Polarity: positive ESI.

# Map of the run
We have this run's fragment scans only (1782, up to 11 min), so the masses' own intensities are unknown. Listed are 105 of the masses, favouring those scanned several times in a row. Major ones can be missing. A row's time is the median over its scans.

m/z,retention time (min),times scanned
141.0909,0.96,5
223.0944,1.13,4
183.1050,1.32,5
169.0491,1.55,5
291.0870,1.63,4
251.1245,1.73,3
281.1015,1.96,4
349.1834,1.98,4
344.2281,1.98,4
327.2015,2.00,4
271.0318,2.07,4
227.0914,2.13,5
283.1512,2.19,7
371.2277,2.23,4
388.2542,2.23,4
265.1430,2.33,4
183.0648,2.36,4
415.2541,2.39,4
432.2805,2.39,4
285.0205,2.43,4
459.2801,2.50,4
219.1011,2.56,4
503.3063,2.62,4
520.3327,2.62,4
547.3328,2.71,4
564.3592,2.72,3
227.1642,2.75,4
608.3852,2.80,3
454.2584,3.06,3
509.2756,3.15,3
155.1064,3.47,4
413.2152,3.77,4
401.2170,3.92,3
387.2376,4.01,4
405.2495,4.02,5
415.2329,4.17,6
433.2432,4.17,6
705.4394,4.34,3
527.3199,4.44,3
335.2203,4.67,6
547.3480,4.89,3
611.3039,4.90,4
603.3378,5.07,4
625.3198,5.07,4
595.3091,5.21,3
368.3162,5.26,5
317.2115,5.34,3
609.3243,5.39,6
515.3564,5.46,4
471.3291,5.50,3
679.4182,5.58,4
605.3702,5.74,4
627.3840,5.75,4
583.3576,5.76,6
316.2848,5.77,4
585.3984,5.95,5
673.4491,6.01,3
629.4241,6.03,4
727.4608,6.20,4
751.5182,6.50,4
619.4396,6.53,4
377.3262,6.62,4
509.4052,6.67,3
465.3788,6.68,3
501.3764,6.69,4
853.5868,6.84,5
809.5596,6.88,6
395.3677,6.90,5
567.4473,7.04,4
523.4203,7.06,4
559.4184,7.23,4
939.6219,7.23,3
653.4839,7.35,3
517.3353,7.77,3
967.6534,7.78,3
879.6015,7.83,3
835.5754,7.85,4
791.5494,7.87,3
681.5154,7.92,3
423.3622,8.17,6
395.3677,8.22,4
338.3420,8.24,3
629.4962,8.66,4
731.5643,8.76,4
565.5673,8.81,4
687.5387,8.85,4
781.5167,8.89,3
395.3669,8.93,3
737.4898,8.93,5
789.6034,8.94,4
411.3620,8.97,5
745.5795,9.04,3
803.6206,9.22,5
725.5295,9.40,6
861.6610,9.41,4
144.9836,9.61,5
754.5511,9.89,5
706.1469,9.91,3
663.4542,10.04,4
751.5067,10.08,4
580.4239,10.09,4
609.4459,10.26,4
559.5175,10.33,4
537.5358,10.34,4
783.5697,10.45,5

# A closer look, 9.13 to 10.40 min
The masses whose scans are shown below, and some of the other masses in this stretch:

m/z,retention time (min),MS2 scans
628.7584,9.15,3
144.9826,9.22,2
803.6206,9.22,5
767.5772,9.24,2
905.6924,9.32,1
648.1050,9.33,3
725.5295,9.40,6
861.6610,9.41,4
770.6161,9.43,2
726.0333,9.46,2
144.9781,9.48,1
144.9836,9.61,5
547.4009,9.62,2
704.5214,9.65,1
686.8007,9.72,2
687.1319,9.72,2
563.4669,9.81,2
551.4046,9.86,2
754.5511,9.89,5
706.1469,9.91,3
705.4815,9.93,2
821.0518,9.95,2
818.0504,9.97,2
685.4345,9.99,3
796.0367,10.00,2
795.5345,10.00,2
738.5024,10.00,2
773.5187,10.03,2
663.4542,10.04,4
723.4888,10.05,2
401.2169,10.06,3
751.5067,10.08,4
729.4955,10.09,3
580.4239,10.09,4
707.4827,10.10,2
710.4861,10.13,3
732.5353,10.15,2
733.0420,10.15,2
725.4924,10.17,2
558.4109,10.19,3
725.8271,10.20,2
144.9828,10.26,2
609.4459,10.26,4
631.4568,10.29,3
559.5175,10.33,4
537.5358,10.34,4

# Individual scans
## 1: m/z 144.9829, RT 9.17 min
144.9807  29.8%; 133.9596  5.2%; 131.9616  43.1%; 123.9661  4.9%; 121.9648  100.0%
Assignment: Reads as inorganic or metal-containing ion. Confidence 0.80.

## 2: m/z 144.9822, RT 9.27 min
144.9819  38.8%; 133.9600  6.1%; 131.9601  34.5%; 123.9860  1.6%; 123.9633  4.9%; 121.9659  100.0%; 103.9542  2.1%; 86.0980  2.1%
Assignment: Reads as inorganic or metal-containing ion. Confidence 0.80.

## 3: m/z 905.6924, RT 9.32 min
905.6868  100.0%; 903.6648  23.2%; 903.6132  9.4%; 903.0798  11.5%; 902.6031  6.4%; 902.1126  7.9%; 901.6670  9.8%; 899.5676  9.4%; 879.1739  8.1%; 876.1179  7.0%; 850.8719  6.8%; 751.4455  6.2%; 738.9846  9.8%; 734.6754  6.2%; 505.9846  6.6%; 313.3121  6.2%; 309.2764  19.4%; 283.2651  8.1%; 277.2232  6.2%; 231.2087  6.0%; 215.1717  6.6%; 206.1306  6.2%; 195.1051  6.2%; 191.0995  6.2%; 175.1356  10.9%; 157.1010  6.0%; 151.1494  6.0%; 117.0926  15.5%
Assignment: Small ions: 157.1010 C12H13+. Formula: undetermined. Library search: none.

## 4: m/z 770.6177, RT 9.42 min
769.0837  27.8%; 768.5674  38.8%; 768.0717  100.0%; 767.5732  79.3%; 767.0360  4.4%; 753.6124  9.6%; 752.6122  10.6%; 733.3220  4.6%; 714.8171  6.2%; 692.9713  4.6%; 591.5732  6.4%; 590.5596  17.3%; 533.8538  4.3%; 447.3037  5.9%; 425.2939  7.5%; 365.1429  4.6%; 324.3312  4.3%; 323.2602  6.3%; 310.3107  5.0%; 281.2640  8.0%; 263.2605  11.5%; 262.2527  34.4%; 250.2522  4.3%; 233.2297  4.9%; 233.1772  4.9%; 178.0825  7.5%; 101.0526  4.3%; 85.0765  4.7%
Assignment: Best ion formula, uncertain: C44H84NO9+. A better scan would help confirm this. Much of the strong signal is not assigned to this ion.

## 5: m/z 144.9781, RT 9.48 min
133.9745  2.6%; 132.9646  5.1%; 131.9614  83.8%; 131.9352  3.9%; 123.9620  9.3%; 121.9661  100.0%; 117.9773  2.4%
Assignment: Reads as inorganic or metal-containing ion. Confidence 0.80.

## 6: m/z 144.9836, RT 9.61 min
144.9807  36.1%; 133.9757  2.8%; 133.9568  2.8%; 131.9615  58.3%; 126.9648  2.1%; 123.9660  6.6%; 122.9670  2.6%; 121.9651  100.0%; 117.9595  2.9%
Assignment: Reads as inorganic or metal-containing ion. Confidence 0.80.

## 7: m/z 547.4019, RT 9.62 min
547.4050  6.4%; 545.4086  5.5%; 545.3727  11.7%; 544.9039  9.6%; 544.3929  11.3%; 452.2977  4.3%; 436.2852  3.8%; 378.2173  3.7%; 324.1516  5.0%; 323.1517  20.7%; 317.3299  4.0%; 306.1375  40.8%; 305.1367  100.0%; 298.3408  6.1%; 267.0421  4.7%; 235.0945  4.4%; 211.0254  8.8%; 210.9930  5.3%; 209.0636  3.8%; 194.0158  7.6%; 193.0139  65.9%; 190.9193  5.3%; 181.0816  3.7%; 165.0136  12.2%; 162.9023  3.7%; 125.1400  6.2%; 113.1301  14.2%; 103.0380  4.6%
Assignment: Ion formula C33H55O6+; adduct and structure open. A better scan would help confirm this.

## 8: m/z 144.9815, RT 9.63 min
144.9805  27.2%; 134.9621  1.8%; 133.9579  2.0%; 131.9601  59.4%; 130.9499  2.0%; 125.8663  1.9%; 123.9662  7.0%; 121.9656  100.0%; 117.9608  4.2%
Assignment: Reads as inorganic or metal-containing ion. Confidence 0.80.

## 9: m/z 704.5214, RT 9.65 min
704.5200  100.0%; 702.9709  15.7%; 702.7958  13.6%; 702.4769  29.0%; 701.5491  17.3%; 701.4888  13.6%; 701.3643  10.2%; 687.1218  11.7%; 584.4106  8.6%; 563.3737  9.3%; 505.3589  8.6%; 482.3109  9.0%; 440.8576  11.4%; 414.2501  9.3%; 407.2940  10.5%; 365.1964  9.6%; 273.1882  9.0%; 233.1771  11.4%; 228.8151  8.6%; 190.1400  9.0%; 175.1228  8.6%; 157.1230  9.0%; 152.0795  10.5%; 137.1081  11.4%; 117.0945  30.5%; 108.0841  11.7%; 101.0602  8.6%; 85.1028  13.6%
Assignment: Fragment formulas: 157.1230 C9H17O2+, 101.0602 C5H9O2+. Best ion formula, uncertain: C38H75NO8P+.

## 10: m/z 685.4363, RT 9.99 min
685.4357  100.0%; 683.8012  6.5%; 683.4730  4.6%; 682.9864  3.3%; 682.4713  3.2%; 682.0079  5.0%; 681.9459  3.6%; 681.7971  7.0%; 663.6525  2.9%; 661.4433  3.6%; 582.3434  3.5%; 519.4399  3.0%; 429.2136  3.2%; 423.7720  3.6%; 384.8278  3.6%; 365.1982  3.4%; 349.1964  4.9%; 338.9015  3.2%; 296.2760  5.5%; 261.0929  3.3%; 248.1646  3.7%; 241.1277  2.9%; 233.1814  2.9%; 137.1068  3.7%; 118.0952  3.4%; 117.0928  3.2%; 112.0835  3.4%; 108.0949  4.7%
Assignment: Ion formula C42H63NaO4P+; adduct and structure open. Another ion of the same compound would help confirm this.

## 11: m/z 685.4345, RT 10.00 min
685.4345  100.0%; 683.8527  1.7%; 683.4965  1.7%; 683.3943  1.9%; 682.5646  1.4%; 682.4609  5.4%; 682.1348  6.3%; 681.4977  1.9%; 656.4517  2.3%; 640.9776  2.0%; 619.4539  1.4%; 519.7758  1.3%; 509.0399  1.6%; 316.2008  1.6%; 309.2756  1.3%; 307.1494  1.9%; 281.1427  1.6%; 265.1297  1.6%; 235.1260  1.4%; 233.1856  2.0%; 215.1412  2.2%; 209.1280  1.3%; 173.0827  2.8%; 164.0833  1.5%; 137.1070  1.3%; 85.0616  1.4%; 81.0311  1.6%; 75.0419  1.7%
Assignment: Ion formula C42H63NaO4P+; adduct and structure open. Another ion of the same compound would help confirm this.

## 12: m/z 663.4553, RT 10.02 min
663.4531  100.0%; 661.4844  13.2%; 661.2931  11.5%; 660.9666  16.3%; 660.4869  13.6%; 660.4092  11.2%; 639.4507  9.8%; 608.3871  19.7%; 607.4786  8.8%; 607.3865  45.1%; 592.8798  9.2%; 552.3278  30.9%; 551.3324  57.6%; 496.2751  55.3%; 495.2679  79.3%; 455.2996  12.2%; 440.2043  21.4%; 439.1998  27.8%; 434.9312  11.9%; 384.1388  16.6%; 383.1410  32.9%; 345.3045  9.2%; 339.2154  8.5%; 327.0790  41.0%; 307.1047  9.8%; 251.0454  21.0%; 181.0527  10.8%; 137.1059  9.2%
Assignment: Assigned product ions: 383.1410 C22H24O4P+, 251.0454 C12H12O4P+. Ion formula C42H64O4P+; adduct and structure open.

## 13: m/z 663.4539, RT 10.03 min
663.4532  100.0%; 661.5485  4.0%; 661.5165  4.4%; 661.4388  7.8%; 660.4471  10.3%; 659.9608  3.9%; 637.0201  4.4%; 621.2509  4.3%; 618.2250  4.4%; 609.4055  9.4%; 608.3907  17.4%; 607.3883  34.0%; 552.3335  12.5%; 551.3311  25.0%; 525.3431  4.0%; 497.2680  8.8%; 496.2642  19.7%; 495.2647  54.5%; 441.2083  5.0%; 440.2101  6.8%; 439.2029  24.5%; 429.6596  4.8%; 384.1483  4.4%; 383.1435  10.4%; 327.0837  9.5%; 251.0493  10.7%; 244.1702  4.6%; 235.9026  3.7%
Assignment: Peaks explained: 607.3883 C38H56O4P+, 495.2647 C30H40O4P+. Tentatively Tris(2,4-di-tert-butylphenyl)phosphate, CC(C)(C)c1ccc(OP(=O)(Oc2ccc(C(C)(C)C)cc2C(C)(C)C)Oc2ccc(C(C)(C)C)cc2C(C)(C)C)c(C(C)(C)C)c1 (C42H63O4P, [M+H]+). Confidence 0.63. Class: Organic phosphoric acids and derivatives.
Candidates for C42H63O4P [M+H]+, with the chance of each: Tris(2,4-di-tert-butylphenyl)phosphate, CC(C)(C)c1ccc(OP(=O)(Oc2ccc(C(C)(C)C)cc2C(C)(C)C)Oc2ccc(C(C)(C)C)cc2C(C)(C)C)c(C(C)(C)C)c1 0.63; CC(C)(C)c1cc(OP(=O)(Oc2ccc(C(C)(C)C)cc2C(C)(C)C)Oc2ccc(C(C)(C)C)cc2C(C)(C)C)cc(C(C)(C)C)c1 0.10; something else 0.27

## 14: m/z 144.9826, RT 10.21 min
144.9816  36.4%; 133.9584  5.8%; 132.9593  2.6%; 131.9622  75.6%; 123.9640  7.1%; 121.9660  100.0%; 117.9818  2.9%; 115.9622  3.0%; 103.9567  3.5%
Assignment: Reads as inorganic or metal-containing ion. Confidence 0.80.

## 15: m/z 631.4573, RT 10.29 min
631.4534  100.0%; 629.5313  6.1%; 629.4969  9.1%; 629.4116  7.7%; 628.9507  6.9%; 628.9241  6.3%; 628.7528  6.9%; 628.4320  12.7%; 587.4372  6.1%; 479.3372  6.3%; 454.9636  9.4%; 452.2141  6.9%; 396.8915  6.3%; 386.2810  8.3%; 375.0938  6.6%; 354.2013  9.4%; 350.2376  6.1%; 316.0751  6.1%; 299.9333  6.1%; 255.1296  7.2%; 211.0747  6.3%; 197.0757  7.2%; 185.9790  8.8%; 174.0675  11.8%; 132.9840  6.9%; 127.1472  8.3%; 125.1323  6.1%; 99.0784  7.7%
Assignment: Fragment formulas: 479.3372 C28H47O6+, 211.0747 C14H11O2+, 127.1472 C9H19+, 125.1323 C9H17+. Best ion formula, uncertain: C38H63O7+.

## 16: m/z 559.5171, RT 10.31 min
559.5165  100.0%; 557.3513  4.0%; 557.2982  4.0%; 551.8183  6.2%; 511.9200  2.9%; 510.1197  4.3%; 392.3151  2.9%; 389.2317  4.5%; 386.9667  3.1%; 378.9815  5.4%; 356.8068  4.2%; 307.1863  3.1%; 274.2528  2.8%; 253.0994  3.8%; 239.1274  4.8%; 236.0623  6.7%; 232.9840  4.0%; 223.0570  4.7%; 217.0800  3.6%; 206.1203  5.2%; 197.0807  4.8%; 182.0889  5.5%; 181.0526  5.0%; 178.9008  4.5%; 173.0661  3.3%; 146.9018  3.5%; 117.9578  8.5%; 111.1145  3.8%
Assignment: Best ion formula, uncertain: C34H68N2NaO2+. Another ion of the same compound would help confirm this.

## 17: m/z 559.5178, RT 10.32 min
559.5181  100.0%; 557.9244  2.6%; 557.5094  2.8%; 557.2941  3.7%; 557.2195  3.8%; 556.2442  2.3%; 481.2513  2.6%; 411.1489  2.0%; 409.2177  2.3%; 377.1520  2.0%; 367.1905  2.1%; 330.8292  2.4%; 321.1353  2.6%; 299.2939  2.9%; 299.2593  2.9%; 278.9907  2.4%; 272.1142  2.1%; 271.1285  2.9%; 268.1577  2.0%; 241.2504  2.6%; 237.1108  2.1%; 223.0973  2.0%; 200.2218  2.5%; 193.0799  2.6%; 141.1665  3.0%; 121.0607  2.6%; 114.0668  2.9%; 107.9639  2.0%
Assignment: Best ion formula, uncertain: C34H68N2NaO2+. Another ion of the same compound would help confirm this.

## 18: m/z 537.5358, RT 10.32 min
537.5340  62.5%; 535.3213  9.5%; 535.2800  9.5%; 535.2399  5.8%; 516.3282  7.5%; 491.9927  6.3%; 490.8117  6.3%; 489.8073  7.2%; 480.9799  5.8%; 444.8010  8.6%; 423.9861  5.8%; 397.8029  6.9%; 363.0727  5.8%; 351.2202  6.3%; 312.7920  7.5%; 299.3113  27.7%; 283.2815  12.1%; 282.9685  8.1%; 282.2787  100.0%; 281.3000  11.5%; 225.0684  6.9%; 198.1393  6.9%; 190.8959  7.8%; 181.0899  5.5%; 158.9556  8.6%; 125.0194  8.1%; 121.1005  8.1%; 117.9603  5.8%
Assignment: Peaks explained: 282.2787 C18H36NO+, 121.1005 C9H13+. C34H69N2O2+; most likely C34H68N2O2 as [M+H]+. No structure assigned. Confidence 0.74.
Candidates for C34H68N2O2 [M+H]+, with the chance of each: N-[2-(hexadecanoylamino)ethyl]hexadecanamide, CCCCCCCCCCCCCCCC(=O)NCCNC(=O)CCCCCCCCCCCCCCC 0.39; 2-hexyl-N-[2-(2-hexyldecanoylamino)ethyl]decanamide, CCCCCCCCC(CCCCCC)C(=O)NCCNC(=O)C(CCCCCC)CCCCCCCC 0.04; something else 0.57

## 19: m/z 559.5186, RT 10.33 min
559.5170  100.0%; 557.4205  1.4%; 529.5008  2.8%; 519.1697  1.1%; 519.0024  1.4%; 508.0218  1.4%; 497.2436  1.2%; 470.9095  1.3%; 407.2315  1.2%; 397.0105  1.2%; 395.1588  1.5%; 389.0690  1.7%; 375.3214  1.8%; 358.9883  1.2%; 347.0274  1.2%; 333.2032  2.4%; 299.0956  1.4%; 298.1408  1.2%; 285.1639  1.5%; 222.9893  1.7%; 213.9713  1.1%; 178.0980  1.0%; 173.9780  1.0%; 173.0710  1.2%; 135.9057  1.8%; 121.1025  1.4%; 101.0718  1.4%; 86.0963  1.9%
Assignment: Comes out with scan 18, and the two masses fit one molecule, C34H68N2O2, as [M+H]+ there and [M+Na]+ here. That would make the ion C34H68N2NaO2+.

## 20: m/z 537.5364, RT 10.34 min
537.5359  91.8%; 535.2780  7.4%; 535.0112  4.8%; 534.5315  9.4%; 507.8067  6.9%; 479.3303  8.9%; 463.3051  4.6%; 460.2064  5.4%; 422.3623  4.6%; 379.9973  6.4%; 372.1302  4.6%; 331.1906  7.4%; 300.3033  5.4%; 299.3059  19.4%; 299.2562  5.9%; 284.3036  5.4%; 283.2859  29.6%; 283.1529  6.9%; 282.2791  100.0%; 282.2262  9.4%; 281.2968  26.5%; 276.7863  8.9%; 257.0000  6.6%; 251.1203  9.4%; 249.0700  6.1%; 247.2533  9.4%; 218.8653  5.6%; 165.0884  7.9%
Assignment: Fragments: 299.3059 C18H39N2O+, 282.2791 C18H36NO+. Best ion formula, uncertain: C34H69N2O2+. Confidence 0.69.
Candidates for C34H68N2O2 [M+H]+, with the chance of each: N-[2-(hexadecanoylamino)ethyl]hexadecanamide, CCCCCCCCCCCCCCCC(=O)NCCNC(=O)CCCCCCCCCCCCCCC 0.32; 2-hexyl-N-[2-(2-hexyldecanoylamino)ethyl]decanamide, CCCCCCCCC(CCCCCC)C(=O)NCCNC(=O)C(CCCCCC)CCCCCCCC 0.03; something else 0.65

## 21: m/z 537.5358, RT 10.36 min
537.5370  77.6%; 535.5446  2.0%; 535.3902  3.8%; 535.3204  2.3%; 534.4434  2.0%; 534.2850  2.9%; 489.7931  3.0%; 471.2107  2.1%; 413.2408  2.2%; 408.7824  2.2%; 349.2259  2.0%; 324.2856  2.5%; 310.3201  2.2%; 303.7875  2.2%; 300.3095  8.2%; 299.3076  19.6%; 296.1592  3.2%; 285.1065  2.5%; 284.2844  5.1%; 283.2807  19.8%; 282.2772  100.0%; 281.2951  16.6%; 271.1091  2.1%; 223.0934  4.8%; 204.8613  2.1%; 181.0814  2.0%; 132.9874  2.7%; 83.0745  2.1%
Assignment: Best ion formula, uncertain: C34H69N2O2+. A better scan would help confirm this.

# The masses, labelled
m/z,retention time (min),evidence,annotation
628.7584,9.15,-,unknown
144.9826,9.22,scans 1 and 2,probably an inorganic or metal-containing ion
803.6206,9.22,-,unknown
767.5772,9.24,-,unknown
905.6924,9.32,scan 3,unknown
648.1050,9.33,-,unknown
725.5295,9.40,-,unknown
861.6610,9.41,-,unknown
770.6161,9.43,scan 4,tentatively C44H84NO9+ (the spectrum may be mixed)
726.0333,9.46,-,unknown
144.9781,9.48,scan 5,probably an inorganic or metal-containing ion
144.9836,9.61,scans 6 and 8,probably an inorganic or metal-containing ion
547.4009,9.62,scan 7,probably C33H55O6+
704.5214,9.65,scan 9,tentatively C38H75NO8P+
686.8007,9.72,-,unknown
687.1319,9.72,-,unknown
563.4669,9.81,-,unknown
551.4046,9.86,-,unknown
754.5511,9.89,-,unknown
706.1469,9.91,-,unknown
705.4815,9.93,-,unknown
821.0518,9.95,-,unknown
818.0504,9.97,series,"probably an ethoxylated polymer, one of a series 44.026 Da apart in neutral mass"
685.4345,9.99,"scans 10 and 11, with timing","probably [M+Na]+ of the molecule that gives 663.4542 (tentatively Tris(2,4-di-tert-butylphenyl)phosphate), usually a lab contaminant"
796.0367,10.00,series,"probably an ethoxylated polymer, one of a series 44.026 Da apart in neutral mass"
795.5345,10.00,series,"probably an ethoxylated polymer, one of a series 44.026 Da apart in neutral mass"
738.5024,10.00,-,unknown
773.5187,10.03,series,"probably an ethoxylated polymer, one of a series 44.026 Da apart in neutral mass"
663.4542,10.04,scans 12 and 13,"tentatively Tris(2,4-di-tert-butylphenyl)phosphate, C42H63O4P [M+H]+, usually a lab contaminant"
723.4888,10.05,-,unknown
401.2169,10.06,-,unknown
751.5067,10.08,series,"probably an ethoxylated polymer, one of a series 44.026 Da apart in neutral mass"
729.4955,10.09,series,"probably an ethoxylated polymer, one of a series 44.026 Da apart in neutral mass"
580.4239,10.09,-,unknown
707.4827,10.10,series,"probably an ethoxylated polymer, one of a series 44.026 Da apart in neutral mass"
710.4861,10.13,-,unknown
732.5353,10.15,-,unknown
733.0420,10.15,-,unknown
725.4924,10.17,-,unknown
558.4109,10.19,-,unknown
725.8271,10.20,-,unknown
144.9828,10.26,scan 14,probably an inorganic or metal-containing ion
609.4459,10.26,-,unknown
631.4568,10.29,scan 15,tentatively C38H63O7+
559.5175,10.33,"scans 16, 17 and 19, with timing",probably [M+Na]+ of the molecule that gives 537.5358 (C34H68N2O2)
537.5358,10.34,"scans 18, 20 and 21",probably C34H68N2O2 [M+H]+

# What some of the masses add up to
- At 10.04 min, 2 masses probably come from one molecule, tentatively Tris(2,4-di-tert-butylphenyl)phosphate (C42H63O4P), usually a lab contaminant: 663.4542 [M+H]+ and 685.4345 [M+Na]+.
- At 10.34 min, 2 masses probably come from one molecule, C34H68N2O2: 537.5358 [M+H]+ and 559.5175 [M+Na]+.